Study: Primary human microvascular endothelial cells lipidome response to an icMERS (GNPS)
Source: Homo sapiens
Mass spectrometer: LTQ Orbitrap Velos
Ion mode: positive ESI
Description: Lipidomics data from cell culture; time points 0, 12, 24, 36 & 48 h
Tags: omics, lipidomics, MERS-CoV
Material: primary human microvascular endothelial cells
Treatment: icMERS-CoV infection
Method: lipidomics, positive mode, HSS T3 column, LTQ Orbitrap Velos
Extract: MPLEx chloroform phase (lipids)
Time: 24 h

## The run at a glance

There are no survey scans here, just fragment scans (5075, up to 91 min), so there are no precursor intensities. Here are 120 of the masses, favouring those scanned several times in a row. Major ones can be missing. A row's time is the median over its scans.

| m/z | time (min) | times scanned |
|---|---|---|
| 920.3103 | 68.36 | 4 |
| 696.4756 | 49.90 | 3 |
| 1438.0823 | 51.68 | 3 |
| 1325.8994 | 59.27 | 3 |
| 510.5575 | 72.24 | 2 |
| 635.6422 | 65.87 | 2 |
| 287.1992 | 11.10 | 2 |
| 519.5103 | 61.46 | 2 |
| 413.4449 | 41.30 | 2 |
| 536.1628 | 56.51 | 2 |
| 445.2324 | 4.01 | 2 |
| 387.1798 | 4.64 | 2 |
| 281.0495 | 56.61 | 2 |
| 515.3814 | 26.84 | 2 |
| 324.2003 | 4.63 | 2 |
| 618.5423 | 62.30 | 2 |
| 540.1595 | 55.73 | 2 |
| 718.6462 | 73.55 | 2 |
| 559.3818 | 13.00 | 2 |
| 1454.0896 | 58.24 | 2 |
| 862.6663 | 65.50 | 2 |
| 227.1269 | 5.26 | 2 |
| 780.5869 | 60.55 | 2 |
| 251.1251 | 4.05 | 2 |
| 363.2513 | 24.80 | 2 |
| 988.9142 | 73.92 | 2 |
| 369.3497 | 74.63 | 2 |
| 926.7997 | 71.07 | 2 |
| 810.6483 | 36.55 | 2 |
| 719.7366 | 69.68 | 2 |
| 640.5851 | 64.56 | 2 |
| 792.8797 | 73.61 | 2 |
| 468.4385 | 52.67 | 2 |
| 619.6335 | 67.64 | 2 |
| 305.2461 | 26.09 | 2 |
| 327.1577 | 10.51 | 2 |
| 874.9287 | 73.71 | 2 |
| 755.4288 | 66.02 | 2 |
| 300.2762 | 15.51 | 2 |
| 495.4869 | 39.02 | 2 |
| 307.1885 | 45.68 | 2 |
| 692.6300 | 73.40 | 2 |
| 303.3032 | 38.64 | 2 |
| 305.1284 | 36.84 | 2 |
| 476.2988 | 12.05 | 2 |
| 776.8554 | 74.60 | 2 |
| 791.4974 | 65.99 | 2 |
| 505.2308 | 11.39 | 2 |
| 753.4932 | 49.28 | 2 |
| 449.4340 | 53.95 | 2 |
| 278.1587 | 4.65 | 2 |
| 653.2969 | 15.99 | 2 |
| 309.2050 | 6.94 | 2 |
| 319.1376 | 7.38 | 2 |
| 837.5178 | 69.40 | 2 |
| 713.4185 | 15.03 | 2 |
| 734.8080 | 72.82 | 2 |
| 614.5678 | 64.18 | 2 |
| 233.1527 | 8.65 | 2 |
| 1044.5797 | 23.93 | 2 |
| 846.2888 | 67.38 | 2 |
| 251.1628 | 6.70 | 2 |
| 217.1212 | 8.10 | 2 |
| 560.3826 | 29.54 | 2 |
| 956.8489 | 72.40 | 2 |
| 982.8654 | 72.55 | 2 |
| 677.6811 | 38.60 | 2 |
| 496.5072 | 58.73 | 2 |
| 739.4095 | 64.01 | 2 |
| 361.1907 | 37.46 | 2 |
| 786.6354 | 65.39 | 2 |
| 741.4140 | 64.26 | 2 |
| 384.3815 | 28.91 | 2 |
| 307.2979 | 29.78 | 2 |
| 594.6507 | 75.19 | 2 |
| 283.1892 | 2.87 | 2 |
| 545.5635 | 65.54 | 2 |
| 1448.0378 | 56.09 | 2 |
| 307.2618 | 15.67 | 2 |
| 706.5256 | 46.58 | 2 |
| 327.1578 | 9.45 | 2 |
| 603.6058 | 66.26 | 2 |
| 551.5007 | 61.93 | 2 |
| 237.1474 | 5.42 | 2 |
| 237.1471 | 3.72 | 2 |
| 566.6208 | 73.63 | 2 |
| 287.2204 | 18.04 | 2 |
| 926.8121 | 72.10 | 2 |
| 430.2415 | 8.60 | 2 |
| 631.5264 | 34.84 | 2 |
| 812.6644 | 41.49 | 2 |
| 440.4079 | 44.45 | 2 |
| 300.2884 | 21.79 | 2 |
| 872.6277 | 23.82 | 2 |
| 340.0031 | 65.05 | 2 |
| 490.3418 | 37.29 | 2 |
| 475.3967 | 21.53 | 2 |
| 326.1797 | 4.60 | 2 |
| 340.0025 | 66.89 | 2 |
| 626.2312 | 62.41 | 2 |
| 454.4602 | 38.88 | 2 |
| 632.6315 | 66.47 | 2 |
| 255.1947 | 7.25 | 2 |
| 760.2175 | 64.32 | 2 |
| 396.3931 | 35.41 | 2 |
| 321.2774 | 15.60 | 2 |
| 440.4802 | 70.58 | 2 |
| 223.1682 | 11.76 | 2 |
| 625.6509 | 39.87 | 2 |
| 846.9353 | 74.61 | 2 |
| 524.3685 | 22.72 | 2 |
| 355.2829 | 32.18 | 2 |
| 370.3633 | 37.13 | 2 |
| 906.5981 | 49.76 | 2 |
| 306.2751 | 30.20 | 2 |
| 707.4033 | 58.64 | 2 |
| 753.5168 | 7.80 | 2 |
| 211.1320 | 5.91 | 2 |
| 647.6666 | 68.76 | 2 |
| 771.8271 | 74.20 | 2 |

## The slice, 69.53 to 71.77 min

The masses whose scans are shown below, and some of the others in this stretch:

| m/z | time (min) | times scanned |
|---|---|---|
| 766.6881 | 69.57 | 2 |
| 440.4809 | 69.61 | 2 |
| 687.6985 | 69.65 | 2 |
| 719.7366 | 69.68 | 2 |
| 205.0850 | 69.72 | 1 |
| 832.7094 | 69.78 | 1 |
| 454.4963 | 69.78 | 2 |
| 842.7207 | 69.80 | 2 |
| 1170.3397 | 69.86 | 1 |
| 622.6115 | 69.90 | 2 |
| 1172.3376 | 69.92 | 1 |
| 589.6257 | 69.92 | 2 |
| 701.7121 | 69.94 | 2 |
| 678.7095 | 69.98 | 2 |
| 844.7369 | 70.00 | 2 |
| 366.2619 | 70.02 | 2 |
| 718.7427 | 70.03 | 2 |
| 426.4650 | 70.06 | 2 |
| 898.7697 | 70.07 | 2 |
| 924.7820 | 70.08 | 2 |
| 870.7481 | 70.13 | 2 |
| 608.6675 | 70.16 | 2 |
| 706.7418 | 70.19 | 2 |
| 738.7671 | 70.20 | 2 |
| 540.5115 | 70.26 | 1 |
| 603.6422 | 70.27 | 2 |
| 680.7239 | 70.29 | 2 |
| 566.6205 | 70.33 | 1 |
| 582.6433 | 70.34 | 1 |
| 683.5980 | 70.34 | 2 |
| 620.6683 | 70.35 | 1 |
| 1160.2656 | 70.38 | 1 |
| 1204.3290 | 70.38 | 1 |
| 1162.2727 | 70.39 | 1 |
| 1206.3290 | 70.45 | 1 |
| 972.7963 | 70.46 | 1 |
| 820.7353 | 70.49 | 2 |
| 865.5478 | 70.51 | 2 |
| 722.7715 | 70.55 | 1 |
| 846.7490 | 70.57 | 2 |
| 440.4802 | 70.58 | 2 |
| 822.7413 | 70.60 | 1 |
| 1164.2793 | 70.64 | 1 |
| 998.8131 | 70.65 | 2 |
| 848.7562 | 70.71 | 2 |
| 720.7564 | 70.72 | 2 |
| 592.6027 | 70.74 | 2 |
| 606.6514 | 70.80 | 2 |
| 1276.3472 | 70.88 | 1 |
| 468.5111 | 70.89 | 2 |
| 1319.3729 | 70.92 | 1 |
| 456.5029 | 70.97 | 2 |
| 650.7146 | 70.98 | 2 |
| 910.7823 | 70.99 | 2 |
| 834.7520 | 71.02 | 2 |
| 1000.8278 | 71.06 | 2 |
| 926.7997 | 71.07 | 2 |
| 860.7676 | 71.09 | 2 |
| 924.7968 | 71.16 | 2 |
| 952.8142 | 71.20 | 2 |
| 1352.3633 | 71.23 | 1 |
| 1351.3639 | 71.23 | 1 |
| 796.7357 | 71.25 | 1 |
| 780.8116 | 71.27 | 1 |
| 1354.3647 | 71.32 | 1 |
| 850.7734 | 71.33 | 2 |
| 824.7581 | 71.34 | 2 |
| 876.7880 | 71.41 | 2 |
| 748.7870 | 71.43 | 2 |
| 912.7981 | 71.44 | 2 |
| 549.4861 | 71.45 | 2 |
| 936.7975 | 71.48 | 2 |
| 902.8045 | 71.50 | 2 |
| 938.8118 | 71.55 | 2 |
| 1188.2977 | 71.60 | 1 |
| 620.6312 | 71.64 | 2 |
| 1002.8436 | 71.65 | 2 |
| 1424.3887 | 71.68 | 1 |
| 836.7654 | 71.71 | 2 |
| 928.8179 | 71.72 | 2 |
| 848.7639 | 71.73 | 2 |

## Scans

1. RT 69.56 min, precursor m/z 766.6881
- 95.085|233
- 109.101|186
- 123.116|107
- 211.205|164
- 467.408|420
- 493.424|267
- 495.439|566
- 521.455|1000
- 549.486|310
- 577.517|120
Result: Lipid: TG 44:1 (C47H88O6, [M+NH4]+). Sum composition; the individual chains are not resolved.
Peak formulas, by exact mass:
577.517: C37H69O4+
549.486: C35H65O4+
521.455: C33H61O4+
495.439: C31H59O4+
493.424: C31H57O4+
467.408: C29H55O4+
211.205: C14H27O+
123.116: C9H15+
109.101: C8H13+
95.085: C7H11+

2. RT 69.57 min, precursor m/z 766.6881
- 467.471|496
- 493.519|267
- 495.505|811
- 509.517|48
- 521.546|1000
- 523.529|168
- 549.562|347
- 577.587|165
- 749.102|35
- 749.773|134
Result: Composition C47H92NO6+; not identified further. A better scan would help confirm this.

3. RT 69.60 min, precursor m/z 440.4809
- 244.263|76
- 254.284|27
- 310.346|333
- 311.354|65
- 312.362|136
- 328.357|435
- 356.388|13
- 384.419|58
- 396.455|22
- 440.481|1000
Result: Composition C29H62NO+; not identified further.
Peak formulas, by exact mass:
440.481: C29H62NO+ precursor
396.455: C27H58N+ (C2H4O lost)
384.419: C25H54NO+ (C4H8 lost)
328.357: C21H46NO+
312.362: C21H46N+
310.346: C21H44N+
254.284: C17H36N+
244.263: C15H34NO+

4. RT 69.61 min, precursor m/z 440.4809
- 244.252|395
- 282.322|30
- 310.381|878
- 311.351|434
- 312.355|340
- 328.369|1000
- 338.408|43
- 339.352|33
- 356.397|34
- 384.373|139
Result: Composition C29H62NO+; not identified further. A better scan would help confirm this. Much of the strong signal is not assigned to this ion.

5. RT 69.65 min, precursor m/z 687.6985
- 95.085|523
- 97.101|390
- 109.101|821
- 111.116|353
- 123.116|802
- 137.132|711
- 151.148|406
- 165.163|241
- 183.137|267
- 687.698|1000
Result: Best formula C47H90O2 as [M+H]+; not identified further.
Peak formulas, by exact mass:
687.698: C47H91O2+ precursor
183.137: C11H19O2+
165.163: C12H21+
151.148: C11H19+
137.132: C10H17+
123.116: C9H15+
111.116: C8H15+
109.101: C8H13+
97.101: C7H13+
95.085: C7H11+

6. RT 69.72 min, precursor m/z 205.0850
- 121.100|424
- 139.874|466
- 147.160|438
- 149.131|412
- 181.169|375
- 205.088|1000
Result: Tentative composition C12H13O3+. A better scan would help confirm this.

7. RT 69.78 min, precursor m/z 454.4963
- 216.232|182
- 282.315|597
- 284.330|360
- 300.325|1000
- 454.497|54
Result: Ion C30H64NO+, likely [M]+ of C30H64NO; structure open.
Peak formulas, by exact mass:
454.497: C30H64NO+ precursor
300.325: C19H42NO+
284.330: C19H42N+
282.315: C19H40N+
216.232: C13H30NO+

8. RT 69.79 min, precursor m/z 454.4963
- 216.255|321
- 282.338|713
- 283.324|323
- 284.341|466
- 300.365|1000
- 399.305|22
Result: Composition C30H64NO+; not identified further. A better scan would help confirm this.

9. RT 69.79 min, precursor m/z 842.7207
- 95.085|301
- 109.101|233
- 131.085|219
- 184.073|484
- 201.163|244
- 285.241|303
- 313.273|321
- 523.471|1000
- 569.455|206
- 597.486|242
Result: Level 3: TG 50:5 | C53H92O6 | [M+NH4]+.
Peak formulas, by exact mass:
597.486: C39H65O4+
569.455: C37H61O4+
523.471: C33H63O4+
313.273: C19H37O3+
285.241: C17H33O3+
201.163: C15H21+
131.085: C10H11+
109.101: C8H13+
95.085: C7H11+

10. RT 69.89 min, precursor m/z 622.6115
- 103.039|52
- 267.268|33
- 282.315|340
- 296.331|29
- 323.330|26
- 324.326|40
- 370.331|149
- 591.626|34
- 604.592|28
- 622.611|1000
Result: Tentative composition C40H80NO3+. A better scan would help confirm this.
Peak formulas, by exact mass:
622.611: C40H80NO3+ precursor
370.331: C22H44NO3+
324.326: C21H42NO+
323.330: C22H43O+
296.331: C20H42N+
282.315: C19H40N+
267.268: C18H35O+
103.039: C4H7O3+

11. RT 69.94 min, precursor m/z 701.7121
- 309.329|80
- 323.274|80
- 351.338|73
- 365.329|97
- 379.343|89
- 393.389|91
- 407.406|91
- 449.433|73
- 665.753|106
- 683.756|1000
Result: Tentative composition C48H93O2+. A better scan would help confirm this. Much of the strong signal is not assigned to this ion.

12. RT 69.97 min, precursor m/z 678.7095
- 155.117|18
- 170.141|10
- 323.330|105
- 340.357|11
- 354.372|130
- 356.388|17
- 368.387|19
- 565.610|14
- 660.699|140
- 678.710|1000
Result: Composition C45H92NO2+; not identified further.
Peak formulas, by exact mass:
678.710: C45H92NO2+ precursor
660.699: C45H90NO+ (H2O lost)
368.387: C24H50NO+
356.388: C23H50NO+
354.372: C23H48NO+
340.357: C22H46NO+
323.330: C22H43O+

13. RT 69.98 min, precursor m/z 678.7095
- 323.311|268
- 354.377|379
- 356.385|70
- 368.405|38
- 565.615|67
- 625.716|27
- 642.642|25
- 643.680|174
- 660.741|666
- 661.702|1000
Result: Composition C45H92NO2+; not identified further. A better scan would help confirm this. Much of the strong signal is not assigned to this ion.

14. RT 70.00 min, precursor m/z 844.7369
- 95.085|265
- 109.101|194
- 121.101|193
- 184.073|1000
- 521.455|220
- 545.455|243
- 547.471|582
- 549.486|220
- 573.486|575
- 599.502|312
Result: [M+NH4]+ of TG 50:4, C53H94O6 (rule-based lipid annotation).
Peak formulas, by exact mass:
599.502: C39H67O4+
573.486: C37H65O4+
549.486: C35H65O4+
547.471: C35H63O4+
545.455: C35H61O4+
521.455: C33H61O4+
121.101: C9H13+
109.101: C8H13+
95.085: C7H11+

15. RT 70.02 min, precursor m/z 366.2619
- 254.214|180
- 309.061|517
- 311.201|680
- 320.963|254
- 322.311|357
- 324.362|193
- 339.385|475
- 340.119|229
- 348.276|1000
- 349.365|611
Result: Tentative composition C21H36NO4+.

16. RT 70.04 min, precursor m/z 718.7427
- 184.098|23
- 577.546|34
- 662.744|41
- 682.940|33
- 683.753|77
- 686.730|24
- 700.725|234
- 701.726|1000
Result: Tentative composition C48H96NO2+. A better scan would help confirm this.

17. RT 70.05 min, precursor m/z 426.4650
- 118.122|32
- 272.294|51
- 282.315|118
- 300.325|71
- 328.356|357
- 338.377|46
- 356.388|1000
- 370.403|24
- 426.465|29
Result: Composition C28H60NO+; not identified further.
Peak formulas, by exact mass:
426.465: C28H60NO+ precursor
356.388: C23H50NO+ (C5H10 lost)
338.377: C23H48N+ (C5H12O lost)
328.356: C21H46NO+ (C7H14 lost)
300.325: C19H42NO+
282.315: C19H40N+
272.294: C17H38NO+

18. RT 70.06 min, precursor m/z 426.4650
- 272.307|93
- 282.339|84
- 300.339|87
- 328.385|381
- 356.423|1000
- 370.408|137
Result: Composition C28H60NO+; not identified further. A better scan would help confirm this.

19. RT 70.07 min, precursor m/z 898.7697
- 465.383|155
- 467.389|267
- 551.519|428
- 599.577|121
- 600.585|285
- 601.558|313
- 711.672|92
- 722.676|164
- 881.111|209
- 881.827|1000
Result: Tentative composition C57H102NO6+. The selected precursor is its M+2 isotope peak.

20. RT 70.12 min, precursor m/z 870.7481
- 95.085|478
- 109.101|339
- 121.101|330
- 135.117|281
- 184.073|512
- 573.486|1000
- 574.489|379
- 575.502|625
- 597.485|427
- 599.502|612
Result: Level 3: TG 52:5 | C55H96O6 | [M+NH4]+.
Peak formulas, by exact mass:
599.502: C39H67O4+
597.485: C39H65O4+
575.502: C37H67O4+
573.486: C37H65O4+
135.117: C10H15+
121.101: C9H13+
109.101: C8H13+
95.085: C7H11+

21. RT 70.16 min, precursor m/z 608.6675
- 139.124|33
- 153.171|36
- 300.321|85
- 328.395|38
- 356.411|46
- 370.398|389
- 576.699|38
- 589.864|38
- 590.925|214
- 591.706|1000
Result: Tentative composition C41H86NO+. A better scan would help confirm this.

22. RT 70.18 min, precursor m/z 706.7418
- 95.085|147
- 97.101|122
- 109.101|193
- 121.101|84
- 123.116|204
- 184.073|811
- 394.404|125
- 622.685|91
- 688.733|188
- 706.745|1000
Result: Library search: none. No formula scored well. Losses from the precursor: H2O to 688.733. Small ions: 123.116 C9H15+, 121.101 C9H13+, 109.101 C8H13+, 97.101 C7H13+, 95.085 C7H11+.

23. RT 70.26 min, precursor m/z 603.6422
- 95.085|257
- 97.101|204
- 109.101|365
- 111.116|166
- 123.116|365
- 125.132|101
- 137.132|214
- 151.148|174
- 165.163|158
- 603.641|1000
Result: Tentative composition C42H83O+.
Peak formulas, by exact mass:
603.641: C42H83O+ precursor
165.163: C12H21+
151.148: C11H19+
137.132: C10H17+
125.132: C9H17+
123.116: C9H15+
111.116: C8H15+
109.101: C8H13+
97.101: C7H13+
95.085: C7H11+

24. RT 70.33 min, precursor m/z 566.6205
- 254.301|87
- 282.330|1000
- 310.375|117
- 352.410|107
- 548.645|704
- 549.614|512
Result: Composition C38H80NO+; not identified further. A better scan would help confirm this.

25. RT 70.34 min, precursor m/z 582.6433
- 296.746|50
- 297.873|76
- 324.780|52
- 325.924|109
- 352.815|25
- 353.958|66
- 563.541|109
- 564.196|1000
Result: Reads as inorganic or metal-containing ion.

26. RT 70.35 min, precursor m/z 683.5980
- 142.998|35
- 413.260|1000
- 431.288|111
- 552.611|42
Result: Tentative composition C42H83O4S+. A better scan would help confirm this. Much of the strong signal is not assigned to this ion.

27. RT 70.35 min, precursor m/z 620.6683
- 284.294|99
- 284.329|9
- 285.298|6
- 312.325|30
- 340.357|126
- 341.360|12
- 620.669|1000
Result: Tentative composition C42H86NO+.
Peak formulas, by exact mass:
620.669: C42H86NO+ precursor
340.357: C22H46NO+
312.325: C20H42NO+
284.329: C19H42N+
284.294: C18H38NO+

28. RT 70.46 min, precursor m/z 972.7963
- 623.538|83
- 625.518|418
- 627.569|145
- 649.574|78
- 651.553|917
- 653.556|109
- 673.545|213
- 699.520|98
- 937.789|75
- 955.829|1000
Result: Composition C63H106NO6+; not identified further. Likely class: Glycerolipids.
Peak formulas, by exact mass:
651.553: C40H75O6+
649.574: C41H77O5+
627.569: C42H75O3+
625.518: C41H69O4+
623.538: C42H71O3+

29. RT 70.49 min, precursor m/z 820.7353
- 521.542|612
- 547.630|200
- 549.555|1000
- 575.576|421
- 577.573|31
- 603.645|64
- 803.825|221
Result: Composition C51H98NO6+; not identified further. A better scan would help confirm this.

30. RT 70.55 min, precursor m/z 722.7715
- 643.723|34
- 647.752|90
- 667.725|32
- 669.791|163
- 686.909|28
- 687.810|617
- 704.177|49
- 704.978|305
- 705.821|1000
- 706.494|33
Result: Tentative composition C48H100NO2+. A better scan would help confirm this. Much of the strong signal is not assigned to this ion.

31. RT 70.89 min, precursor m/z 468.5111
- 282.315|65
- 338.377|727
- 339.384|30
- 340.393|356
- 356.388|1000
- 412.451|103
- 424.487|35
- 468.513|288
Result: Composition C31H66NO+; not identified further.
Peak formulas, by exact mass:
468.513: C31H66NO+ precursor
412.451: C27H58NO+ (C4H8 lost)
356.388: C23H50NO+
340.393: C23H50N+
338.377: C23H48N+
282.315: C19H40N+

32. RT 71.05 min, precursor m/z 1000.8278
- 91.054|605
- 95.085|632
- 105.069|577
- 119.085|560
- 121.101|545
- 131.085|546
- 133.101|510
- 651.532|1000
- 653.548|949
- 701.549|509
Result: [M+NH4]+ of TG 62:10, C65H106O6 (rule-based lipid annotation).
Peak formulas, by exact mass:
701.549: C47H73O4+
653.548: C43H73O4+
651.532: C43H71O4+
133.101: C10H13+
131.085: C10H11+
121.101: C9H13+
119.085: C9H11+
105.069: C8H9+
95.085: C7H11+
91.054: C7H7+

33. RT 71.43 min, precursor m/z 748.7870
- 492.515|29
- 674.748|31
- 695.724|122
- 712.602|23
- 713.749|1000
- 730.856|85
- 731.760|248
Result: Tentative composition C50H102NO2+.
Peak formulas, by exact mass:
731.760: C50H99O2+ (NH3 lost)
713.749: C50H97O+ (H2O + NH3 lost)

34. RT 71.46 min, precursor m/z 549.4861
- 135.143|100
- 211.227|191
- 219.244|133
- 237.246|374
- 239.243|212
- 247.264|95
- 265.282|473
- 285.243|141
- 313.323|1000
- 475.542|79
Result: Composition C35H65O4+; not identified further. A better scan would help confirm this.

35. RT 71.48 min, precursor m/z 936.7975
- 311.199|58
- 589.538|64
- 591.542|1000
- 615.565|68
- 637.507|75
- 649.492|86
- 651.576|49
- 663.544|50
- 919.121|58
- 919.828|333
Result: Composition C60H106NO6+; not identified further.

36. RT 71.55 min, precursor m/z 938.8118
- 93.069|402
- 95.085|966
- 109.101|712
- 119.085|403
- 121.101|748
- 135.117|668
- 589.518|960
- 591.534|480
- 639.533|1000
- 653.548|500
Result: Level 3: TG 57:6 | C60H104O6 | [M+NH4]+.
Peak formulas, by exact mass:
653.548: C43H73O4+
639.533: C42H71O4+
591.534: C38H71O4+
589.518: C38H69O4+
135.117: C10H15+
121.101: C9H13+
119.085: C9H11+
109.101: C8H13+
95.085: C7H11+
93.069: C7H9+

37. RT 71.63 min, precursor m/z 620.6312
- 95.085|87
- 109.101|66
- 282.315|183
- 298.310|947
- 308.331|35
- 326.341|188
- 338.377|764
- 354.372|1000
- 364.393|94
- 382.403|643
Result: Composition C41H82NO2+; not identified further.
Peak formulas, by exact mass:
382.403: C25H52NO+
364.393: C25H50N+
354.372: C23H48NO+
338.377: C23H48N+
326.341: C21H44NO+
298.310: C19H40NO+
282.315: C19H40N+
109.101: C8H13+
95.085: C7H11+

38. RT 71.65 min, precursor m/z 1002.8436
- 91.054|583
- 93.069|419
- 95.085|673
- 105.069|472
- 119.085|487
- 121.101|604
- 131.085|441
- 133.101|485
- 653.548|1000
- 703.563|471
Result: Lipid: TG 62:9 (C65H108O6, [M+NH4]+).
Peak formulas, by exact mass:
703.563: C47H75O4+
653.548: C43H73O4+
133.101: C10H13+
131.085: C10H11+
121.101: C9H13+
119.085: C9H11+
105.069: C8H9+
95.085: C7H11+
93.069: C7H9+
91.054: C7H7+

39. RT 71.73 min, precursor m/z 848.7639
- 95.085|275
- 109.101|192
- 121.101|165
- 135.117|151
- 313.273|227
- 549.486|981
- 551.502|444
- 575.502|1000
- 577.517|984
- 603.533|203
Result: Lipid: TG 50:2 (C53H98O6, [M+NH4]+).
Peak formulas, by exact mass:
603.533: C39H71O4+
577.517: C37H69O4+
575.502: C37H67O4+
551.502: C35H67O4+
549.486: C35H65O4+
313.273: C19H37O3+
135.117: C10H15+
121.101: C9H13+
109.101: C8H13+
95.085: C7H11+

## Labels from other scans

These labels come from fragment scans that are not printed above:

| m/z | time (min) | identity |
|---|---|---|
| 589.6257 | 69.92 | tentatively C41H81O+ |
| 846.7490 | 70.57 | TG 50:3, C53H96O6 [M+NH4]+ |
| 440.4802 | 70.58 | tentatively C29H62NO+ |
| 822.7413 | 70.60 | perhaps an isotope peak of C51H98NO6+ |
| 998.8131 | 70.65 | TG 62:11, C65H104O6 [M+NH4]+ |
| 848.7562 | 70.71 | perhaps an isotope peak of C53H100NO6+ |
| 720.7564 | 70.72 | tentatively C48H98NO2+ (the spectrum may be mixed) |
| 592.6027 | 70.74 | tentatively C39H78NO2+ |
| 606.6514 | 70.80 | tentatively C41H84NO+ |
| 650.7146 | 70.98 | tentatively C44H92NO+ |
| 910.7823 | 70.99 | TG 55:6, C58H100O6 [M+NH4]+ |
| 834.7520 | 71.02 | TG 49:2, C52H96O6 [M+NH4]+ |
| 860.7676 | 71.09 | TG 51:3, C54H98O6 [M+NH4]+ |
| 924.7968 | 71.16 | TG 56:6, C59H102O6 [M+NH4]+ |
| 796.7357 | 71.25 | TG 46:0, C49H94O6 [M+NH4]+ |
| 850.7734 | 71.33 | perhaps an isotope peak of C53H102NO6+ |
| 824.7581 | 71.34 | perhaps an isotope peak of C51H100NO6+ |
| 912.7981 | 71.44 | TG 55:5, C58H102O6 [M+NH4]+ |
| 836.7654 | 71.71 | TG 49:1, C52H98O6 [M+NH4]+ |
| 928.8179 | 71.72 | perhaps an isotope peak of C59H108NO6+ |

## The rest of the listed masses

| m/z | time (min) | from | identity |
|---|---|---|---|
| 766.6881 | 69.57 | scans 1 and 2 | TG 44:1, C47H88O6 [M+NH4]+ |
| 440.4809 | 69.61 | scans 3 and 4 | C29H62NO+ |
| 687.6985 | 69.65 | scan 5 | probably C47H90O2 [M+H]+ |
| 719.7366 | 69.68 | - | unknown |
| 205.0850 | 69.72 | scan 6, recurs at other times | tentatively C12H13O3+ (perhaps background, or a peak's tail) |
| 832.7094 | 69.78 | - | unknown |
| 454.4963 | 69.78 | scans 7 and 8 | probably C30H64NO [M]+ |
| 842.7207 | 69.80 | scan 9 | TG 50:5, C53H92O6 [M+NH4]+ |
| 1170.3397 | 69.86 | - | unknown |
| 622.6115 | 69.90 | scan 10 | tentatively C40H80NO3+ |
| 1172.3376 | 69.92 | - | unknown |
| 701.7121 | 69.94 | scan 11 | tentatively C48H93O2+ (the spectrum may be mixed) |
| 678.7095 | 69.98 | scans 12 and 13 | C45H92NO2+ |
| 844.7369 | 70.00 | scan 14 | TG 50:4, C53H94O6 [M+NH4]+ |
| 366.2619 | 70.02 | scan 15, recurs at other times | tentatively C21H36NO4+ (perhaps background, or a peak's tail) |
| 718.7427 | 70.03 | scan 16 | tentatively C48H96NO2+ |
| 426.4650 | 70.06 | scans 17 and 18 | C28H60NO+ |
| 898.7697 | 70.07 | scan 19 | perhaps an isotope peak of C57H102NO6+ |
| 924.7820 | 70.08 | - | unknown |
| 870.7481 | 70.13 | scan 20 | TG 52:5, C55H96O6 [M+NH4]+ |
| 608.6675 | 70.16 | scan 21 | tentatively C41H86NO+ |
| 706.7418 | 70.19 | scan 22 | unknown |
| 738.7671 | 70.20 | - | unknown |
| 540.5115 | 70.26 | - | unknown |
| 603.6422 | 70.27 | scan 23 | tentatively C42H83O+ |
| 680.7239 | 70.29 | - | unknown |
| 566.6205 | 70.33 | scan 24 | probably C38H80NO+ |
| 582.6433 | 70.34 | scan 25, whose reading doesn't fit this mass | unknown |
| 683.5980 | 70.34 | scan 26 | tentatively C42H83O4S+ (the spectrum may be mixed) |
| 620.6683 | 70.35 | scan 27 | tentatively C42H86NO+ |
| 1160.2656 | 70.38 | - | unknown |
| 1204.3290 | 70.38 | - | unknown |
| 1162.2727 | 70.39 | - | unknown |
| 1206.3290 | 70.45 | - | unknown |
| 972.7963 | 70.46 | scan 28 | C63H106NO6+ |
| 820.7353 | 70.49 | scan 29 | probably C51H98NO6+ |
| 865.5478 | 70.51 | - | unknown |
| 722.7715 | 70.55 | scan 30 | tentatively C48H100NO2+ (the spectrum may be mixed) |
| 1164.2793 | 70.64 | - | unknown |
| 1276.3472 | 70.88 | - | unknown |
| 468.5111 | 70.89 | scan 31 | C31H66NO+ |
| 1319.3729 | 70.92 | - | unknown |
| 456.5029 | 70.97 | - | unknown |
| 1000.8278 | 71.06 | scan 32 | TG 62:10, C65H106O6 [M+NH4]+ |
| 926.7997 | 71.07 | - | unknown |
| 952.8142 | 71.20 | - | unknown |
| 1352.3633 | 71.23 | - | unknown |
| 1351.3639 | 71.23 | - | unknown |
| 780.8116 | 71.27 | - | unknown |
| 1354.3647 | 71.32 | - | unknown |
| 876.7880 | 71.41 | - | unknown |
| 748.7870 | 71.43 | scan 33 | tentatively C50H102NO2+ |
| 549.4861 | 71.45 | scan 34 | probably C35H65O4+ |
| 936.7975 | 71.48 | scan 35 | probably C60H106NO6+ |
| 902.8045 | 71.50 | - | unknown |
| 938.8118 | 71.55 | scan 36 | TG 57:6, C60H104O6 [M+NH4]+ |
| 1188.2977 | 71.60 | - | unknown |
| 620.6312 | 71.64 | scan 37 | C41H82NO2+ |
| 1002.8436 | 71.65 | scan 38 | TG 62:9, C65H108O6 [M+NH4]+ |
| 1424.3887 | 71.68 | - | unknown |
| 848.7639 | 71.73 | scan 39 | TG 50:2, C53H98O6 [M+NH4]+ |